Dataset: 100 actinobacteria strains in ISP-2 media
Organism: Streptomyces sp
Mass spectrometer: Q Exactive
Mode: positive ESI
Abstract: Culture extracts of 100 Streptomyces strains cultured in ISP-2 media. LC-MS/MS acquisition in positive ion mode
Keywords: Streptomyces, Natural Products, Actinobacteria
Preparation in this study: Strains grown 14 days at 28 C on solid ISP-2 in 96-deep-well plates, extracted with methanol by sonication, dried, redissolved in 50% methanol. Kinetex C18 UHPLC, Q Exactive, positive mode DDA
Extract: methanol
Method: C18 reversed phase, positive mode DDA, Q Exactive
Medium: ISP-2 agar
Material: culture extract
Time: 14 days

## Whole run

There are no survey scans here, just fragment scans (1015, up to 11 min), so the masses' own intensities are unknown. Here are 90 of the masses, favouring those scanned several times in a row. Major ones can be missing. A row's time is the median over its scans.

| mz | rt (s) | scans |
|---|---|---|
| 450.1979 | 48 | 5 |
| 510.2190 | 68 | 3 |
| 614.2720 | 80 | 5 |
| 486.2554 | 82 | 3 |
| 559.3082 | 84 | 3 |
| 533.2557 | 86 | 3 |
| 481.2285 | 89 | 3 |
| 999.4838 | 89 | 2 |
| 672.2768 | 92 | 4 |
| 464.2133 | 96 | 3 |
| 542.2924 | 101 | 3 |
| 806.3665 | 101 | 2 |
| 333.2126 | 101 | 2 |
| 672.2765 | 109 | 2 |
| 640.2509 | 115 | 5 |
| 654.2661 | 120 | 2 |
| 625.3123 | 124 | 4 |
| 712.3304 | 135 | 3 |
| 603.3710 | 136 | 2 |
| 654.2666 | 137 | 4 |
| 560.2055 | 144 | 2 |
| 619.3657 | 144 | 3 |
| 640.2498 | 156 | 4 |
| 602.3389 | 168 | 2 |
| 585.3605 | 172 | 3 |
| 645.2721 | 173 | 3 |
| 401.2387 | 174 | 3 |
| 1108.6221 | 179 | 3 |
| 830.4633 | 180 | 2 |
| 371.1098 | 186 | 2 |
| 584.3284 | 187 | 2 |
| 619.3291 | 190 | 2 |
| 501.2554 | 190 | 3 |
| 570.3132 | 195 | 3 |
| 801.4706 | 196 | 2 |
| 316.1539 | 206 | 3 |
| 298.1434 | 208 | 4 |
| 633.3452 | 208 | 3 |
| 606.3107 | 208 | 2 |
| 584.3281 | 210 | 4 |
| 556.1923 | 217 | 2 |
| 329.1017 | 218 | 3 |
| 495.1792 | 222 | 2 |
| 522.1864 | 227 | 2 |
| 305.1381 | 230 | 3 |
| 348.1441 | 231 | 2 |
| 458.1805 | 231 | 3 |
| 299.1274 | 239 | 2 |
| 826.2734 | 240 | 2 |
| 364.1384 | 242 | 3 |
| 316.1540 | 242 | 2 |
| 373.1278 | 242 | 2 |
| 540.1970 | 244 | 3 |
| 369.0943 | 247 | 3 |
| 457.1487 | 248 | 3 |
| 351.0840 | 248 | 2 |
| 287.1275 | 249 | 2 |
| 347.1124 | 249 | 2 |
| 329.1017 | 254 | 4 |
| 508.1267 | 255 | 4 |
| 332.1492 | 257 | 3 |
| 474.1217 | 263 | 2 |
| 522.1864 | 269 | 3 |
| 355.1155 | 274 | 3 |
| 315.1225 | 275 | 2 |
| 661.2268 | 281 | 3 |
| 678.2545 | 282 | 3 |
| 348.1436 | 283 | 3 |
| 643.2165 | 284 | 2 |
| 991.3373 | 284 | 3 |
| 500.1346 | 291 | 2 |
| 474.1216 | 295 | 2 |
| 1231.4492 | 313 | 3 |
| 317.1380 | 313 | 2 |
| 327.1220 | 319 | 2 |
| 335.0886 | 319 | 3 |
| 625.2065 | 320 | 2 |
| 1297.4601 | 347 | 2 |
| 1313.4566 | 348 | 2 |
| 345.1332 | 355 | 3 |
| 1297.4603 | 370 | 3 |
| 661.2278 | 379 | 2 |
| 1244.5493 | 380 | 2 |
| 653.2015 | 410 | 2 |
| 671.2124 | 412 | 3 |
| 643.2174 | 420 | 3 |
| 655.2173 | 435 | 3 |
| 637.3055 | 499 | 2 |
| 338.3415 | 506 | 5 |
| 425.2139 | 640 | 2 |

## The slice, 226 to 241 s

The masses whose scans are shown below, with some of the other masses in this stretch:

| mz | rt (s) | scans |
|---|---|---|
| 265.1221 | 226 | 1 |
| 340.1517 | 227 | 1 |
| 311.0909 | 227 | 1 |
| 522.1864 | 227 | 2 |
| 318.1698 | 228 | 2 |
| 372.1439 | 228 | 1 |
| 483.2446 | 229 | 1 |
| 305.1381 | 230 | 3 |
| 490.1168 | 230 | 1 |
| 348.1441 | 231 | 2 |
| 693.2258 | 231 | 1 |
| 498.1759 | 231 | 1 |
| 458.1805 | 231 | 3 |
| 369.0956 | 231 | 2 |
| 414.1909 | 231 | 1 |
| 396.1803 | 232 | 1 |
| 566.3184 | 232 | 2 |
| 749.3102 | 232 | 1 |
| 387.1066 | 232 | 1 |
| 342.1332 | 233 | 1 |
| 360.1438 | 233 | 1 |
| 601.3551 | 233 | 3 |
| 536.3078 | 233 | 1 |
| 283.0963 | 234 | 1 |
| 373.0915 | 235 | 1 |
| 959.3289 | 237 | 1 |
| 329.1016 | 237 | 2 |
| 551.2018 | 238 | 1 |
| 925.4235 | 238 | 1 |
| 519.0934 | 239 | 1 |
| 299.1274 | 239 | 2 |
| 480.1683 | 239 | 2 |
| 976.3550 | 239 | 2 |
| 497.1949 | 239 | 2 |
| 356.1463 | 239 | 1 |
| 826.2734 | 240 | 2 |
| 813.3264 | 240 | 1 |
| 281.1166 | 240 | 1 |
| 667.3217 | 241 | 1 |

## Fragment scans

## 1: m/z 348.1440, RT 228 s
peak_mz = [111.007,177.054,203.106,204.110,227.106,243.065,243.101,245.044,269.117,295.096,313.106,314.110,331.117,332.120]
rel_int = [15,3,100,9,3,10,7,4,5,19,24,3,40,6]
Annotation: Ion C18H22NO6+, likely [M+NH4]+ of C18H18O6; structure open. Estimated probability 0.99.
Peaks:
- 331.117 = C18H19O6+
- 313.106 = C18H17O5+
- 295.096 = C18H15O4+
- 269.117 = C17H17O3+
- 245.044 = C13H9O5+
- 243.101 = C15H15O3+
- 243.065 = C14H11O4+
- 203.106 = C13H15O2+
- 111.007 = C5H3O3+
Ranked candidates for C18H18O6 [M+NH4]+:
- CCCC1(O)CC(=O)c2c(Cc3cc(O)cc(=O)o3)cccc2O1 (0.12)
- Phaeochromycin B, CCCc1cc(O)c2c(c1-c1cc(O)cc(=O)o1)CC(O)CC2=O (0.08)
- none of these (0.80)

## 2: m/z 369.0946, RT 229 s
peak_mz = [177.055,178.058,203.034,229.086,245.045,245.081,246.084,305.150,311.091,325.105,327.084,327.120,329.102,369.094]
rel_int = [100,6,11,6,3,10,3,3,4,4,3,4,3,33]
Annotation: Tentative composition C18H18NaO7+. Estimated probability 0.51.
Peaks:
- 369.094 = C18H18NaO7+ precursor
- 325.105 = C17H18NaO5+
- 311.091 = C18H15O5+
- 245.081 = C14H13O4+
- 229.086 = C14H13O3+
- 203.034 = C11H7O4+
- 177.055 = C10H9O3+

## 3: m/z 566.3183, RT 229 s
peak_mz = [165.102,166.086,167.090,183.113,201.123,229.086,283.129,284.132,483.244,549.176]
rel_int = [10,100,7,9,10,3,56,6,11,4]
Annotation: Ion C27H44N5O8+, likely [M+NH4]+ of C27H40N4O8; structure open. A better scan would help confirm this. Estimated probability 0.90.
Peaks:
- 483.244 = C22H35N4O8+
- 283.129 = C13H19N2O5+
- 201.123 = C9H17N2O3+
- 183.113 = C9H15N2O2+
- 166.086 = C9H12NO2+
- 165.102 = C9H13N2O+

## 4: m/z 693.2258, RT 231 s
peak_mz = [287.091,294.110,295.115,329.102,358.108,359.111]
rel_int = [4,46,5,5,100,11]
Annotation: Ranked ion formulas (unconfirmed): C33H38N2NaO13+ 0.24.

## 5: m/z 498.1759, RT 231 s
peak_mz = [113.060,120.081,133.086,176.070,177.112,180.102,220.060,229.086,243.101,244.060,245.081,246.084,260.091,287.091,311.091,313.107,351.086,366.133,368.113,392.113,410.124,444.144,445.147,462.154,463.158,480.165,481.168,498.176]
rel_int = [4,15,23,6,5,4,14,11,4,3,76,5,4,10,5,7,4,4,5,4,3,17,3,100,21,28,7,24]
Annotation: Tentative composition C26H28NO9+. Estimated probability 0.81.
Peaks:
- 498.176 = C26H28NO9+ precursor
- 480.165 = C26H26NO8+
- 462.154 = C26H24NO7+
- 444.144 = C26H22NO6+
- 392.113 = C22H18NO6+
- 368.113 = C20H18NO6+
- 366.133 = C21H20NO5+
- 313.107 = C18H17O5+
- 311.091 = C18H15O5+
- 287.091 = C16H15O5+
- 245.081 = C14H13O4+
- 229.086 = C14H13O3+
- 220.060 = C11H10NO4+
- 177.112 = C8H17O4+
- 176.070 = C10H10NO2+
- 133.086 = C6H13O3+
- 120.081 = C8H10N+

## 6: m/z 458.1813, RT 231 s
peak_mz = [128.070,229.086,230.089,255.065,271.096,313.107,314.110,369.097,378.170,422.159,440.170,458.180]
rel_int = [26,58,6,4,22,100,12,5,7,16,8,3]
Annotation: Precursor loses 2 H2O to 422.159. Small ions: 128.070 C6H10NO2+.

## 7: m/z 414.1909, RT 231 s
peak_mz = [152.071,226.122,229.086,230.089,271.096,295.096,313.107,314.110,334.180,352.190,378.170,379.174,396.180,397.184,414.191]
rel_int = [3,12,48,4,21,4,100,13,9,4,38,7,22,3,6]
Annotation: Ion formula C23H28NO6+; adduct and structure open. Estimated probability 0.99.
Peaks:
- 414.191 = C23H28NO6+ precursor
- 396.180 = C23H26NO5+
- 378.170 = C23H24NO4+
- 352.190 = C22H26NO3+
- 334.180 = C22H24NO2+
- 313.107 = C18H17O5+
- 271.096 = C16H15O4+
- 229.086 = C14H13O3+
- 226.122 = C15H16NO+

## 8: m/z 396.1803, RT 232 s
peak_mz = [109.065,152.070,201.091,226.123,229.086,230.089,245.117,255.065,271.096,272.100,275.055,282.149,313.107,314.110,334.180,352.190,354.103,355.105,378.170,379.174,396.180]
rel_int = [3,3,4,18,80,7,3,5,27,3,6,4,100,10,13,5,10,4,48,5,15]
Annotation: Tentative composition C23H26NO5+. Estimated probability 0.84.
Peaks:
- 396.180 = C23H26NO5+ precursor
- 378.170 = C23H24NO4+
- 352.190 = C22H26NO3+
- 334.180 = C22H24NO2+
- 313.107 = C18H17O5+
- 282.149 = C18H20NO2+
- 271.096 = C16H15O4+
- 255.065 = C15H11O4+
- 229.086 = C14H13O3+
- 226.123 = C15H16NO+
- 201.091 = C13H13O2+

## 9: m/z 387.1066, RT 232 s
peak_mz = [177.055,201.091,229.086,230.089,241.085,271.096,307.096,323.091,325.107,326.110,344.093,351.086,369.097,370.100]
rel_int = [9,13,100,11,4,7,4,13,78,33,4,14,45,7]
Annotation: Ion C20H19O8+, likely [M+H]+ of C20H18O8; structure open. Estimated probability 0.90.
Peaks:
- 369.097 = C20H17O7+
- 351.086 = C20H15O6+
- 325.107 = C19H17O5+
- 323.091 = C19H15O5+
- 307.096 = C19H15O4+
- 271.096 = C16H15O4+
- 229.086 = C14H13O3+
- 201.091 = C13H13O2+
- 177.055 = C10H9O3+

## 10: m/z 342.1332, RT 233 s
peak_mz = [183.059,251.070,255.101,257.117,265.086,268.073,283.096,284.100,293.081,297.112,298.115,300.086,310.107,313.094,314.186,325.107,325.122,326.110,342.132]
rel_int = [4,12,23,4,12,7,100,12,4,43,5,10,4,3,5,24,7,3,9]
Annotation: Tentative composition C19H20NO5+. Estimated probability 0.79.
Peaks:
- 342.132 = C19H20NO5+ precursor
- 325.107 = C19H17O5+
- 300.086 = C16H14NO5+
- 297.112 = C18H17O4+
- 293.081 = C18H13O4+
- 283.096 = C17H15O4+
- 265.086 = C17H13O3+
- 255.101 = C16H15O3+
- 251.070 = C16H11O3+

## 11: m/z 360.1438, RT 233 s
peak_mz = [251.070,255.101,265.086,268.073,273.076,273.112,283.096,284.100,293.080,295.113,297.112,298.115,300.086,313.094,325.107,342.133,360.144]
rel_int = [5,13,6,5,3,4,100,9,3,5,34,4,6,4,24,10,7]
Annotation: Ion formula C19H22NO6+; adduct and structure open. Estimated probability 0.99.
Peaks:
- 360.144 = C19H22NO6+ precursor
- 342.133 = C19H20NO5+
- 325.107 = C19H17O5+
- 300.086 = C16H14NO5+
- 297.112 = C18H17O4+
- 283.096 = C17H15O4+
- 265.086 = C17H13O3+
- 255.101 = C16H15O3+
- 251.070 = C16H11O3+

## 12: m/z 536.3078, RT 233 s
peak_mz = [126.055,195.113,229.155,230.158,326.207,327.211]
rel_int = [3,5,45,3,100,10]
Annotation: Ion C26H42N5O7+, likely [M+H]+ of C26H41N5O7; structure open. Estimated probability 0.99.
Peaks:
- 326.207 = C16H28N3O4+
- 229.155 = C11H21N2O3+
- 195.113 = C10H15N2O2+
Ranked candidates for C26H41N5O7 [M+H]+:
- CCC(C)C(NC(=O)C1CCCN1C(=O)C1CCCN1C(=O)C(NC(=O)C1CCC(=O)N1)C(C)C)C(=O)O (in silico) (0.10)
- CC(C)CC(NC(=O)C1CCCN1C(=O)C1CCCN1C(=O)C(NC(=O)C1CCC(=O)N1)C(C)C)C(=O)O (in silico) (0.06)
- none of these (0.84)

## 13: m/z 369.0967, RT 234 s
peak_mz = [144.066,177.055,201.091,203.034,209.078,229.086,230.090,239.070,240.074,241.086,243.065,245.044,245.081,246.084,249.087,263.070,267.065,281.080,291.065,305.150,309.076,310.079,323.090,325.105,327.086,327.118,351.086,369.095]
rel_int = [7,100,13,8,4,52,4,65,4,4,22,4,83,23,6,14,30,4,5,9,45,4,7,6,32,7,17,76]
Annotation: Ion C20H17O7+, likely [M+H]+ of C20H16O7; structure open. Estimated probability 0.83.
Peaks:
- 369.095 = C20H17O7+ precursor
- 351.086 = C20H15O6+
- 327.086 = C18H15O6+
- 325.105 = C19H17O5+
- 323.090 = C19H15O5+
- 309.076 = C18H13O5+
- 291.065 = C18H11O4+
- 281.080 = C17H13O4+
- 267.065 = C16H11O4+
- 263.070 = C17H11O3+
- 245.081 = C14H13O4+
- 243.065 = C14H11O4+
- 241.086 = C15H13O3+
- 239.070 = C15H11O3+
- 229.086 = C14H13O3+
- 203.034 = C11H7O4+
- 201.091 = C13H13O2+
- 177.055 = C10H9O3+
Ranked candidates for C20H16O7 [M+H]+:
- CC(=O)c1c(O)cc(O)cc1-c1c(O)cccc1Cc1cc(O)cc(=O)o1 (0.26)
- Cc1cc(O)cc(O)c1C(=O)c1c(O)cccc1Cc1cc(O)cc(=O)o1 (0.18)
- CC(=O)c1c(O)cc(O)cc1-c1c(O)cccc1Cc1ccc(O)c(=O)o1 (0.13)
- none of these (0.43)

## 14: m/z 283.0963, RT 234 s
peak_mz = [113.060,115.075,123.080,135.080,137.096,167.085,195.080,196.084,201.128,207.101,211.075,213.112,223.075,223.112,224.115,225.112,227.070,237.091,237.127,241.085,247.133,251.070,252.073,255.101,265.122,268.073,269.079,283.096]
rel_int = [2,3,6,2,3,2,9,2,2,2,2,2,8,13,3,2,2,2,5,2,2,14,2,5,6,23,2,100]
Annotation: Ion formula C17H15O4+; adduct and structure open. Estimated probability 0.99.
Peaks:
- 283.096 = C17H15O4+ precursor
- 268.073 = C16H12O4+•
- 255.101 = C16H15O3+
- 251.070 = C16H11O3+
- 241.085 = C15H13O3+
- 237.091 = C16H13O2+
- 227.070 = C14H11O3+
- 223.075 = C15H11O2+
- 211.075 = C14H11O2+
- 195.080 = C14H11O+
- 167.085 = C13H11+
- 135.080 = C9H11O+
- 113.060 = C6H9O2+

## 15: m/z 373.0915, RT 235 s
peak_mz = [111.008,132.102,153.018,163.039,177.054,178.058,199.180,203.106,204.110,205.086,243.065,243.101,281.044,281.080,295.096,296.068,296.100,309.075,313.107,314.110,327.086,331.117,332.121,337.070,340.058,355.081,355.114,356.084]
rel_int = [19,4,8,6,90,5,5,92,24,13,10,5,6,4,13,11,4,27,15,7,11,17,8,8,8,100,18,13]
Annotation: Ion C19H17O8+, likely [M+H]+ of C19H16O8; structure open. Estimated probability 0.95.
Peaks:
- 355.081 = C19H15O7+
- 337.070 = C19H13O6+
- 327.086 = C18H15O6+
- 309.075 = C18H13O5+
- 296.068 = C17H12O5+•
- 295.096 = C18H15O4+
- 281.080 = C17H13O4+
- 281.044 = C16H9O5+
- 243.101 = C15H15O3+
- 243.065 = C14H11O4+
- 205.086 = C12H13O3+
- 177.054 = C10H9O3+
- 163.039 = C9H7O3+
- 153.018 = C7H5O4+
- 111.008 = C5H3O3+

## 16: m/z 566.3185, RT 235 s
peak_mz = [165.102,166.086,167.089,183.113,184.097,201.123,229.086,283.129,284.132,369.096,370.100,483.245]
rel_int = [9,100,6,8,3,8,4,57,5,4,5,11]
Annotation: Ion C27H44N5O8+, likely [M+NH4]+ of C27H40N4O8; structure open. A better scan would help confirm this. Estimated probability 0.89.
Peaks:
- 483.245 = C22H35N4O8+
- 370.100 = C13H16N5O8+
- 283.129 = C13H19N2O5+
- 201.123 = C9H17N2O3+
- 183.113 = C9H15N2O2+
- 166.086 = C9H12NO2+
- 165.102 = C9H13N2O+

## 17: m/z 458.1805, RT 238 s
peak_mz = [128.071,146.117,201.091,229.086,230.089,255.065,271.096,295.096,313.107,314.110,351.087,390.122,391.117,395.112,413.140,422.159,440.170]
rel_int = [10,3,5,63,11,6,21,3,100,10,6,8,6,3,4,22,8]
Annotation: Precursor loses 2 H2O to 422.159. Small ions: 128.071 C6H10NO2+.

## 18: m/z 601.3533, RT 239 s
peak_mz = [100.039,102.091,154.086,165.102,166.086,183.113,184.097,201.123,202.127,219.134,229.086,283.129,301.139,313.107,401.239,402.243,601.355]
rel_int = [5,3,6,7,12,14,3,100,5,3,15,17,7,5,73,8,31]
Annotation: Tentative: deferrioxamine E (C27H48N6O9, [M+H]+), O=C1CCC(=O)N(O)CCCCCNC(=O)CCC(=O)N(O)CCCCCNC(=O)CCC(=O)N(O)CCCCCN1, or a close isomer.
Peaks:
- 601.355 = C27H49N6O9+ precursor
- 401.239 = C18H33N4O6+
- 219.134 = C9H19N2O4+
- 201.123 = C9H17N2O3+
- 184.097 = C9H14NO3+
- 183.113 = C9H15N2O2+
- 166.086 = C9H12NO2+
- 165.102 = C9H13N2O+
- 154.086 = C8H12NO2+
- 102.091 = C5H12NO+
- 100.039 = C4H6NO2+

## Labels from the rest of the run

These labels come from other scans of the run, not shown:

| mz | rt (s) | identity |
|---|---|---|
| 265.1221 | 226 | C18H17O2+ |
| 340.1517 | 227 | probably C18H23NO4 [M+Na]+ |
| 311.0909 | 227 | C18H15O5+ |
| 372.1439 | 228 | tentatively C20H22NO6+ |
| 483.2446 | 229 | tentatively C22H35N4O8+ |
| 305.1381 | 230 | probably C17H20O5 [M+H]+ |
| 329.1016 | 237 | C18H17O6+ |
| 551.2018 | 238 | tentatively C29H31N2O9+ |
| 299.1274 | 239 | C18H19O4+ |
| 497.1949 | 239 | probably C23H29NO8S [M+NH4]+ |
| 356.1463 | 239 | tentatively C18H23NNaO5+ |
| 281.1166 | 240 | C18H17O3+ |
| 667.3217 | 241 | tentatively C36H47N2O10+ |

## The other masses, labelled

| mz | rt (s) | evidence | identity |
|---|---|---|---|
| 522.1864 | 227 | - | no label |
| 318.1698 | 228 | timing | probably [M+H]+ of the molecule that gives 340.1517 (C18H23NO4) |
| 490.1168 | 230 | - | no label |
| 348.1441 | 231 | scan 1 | probably C18H18O6 [M+NH4]+ |
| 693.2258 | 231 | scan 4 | no label |
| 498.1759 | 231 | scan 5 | tentatively C26H28NO9+ |
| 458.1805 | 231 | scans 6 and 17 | no label |
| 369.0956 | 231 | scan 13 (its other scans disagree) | probably C20H16O7 [M+H]+ |
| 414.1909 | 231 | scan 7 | C23H28NO6+ |
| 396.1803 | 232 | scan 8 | tentatively C23H26NO5+ |
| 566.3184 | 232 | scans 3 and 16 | probably C27H40N4O8 [M+NH4]+ |
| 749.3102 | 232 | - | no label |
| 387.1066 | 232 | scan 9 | probably C20H18O8 [M+H]+ |
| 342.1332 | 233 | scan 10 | tentatively C19H20NO5+ |
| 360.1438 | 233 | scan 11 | C19H22NO6+ |
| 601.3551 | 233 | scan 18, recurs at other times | tentatively deferrioxamine E or an isomer, C27H48N6O9 [M+H]+ (perhaps background, or a peak's tail) |
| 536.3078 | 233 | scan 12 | probably C26H41N5O7 [M+H]+ |
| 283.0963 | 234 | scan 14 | C17H15O4+ |
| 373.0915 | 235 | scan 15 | probably C19H16O8 [M+H]+ |
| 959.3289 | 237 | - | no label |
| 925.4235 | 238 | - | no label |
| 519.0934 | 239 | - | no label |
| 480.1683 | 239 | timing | probably [M+H]+ of the molecule that gives 497.1949 (C23H29NO8S) |
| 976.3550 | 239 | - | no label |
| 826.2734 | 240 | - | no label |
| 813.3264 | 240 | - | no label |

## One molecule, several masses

- At 227 s, 2 masses probably come from one molecule, C18H23NO4: 340.1517 [M+Na]+ and 318.1698 [M+H]+.
- At 239 s, 2 masses probably come from one molecule, C23H29NO8S: 497.1949 [M+NH4]+ and 480.1683 [M+H]+.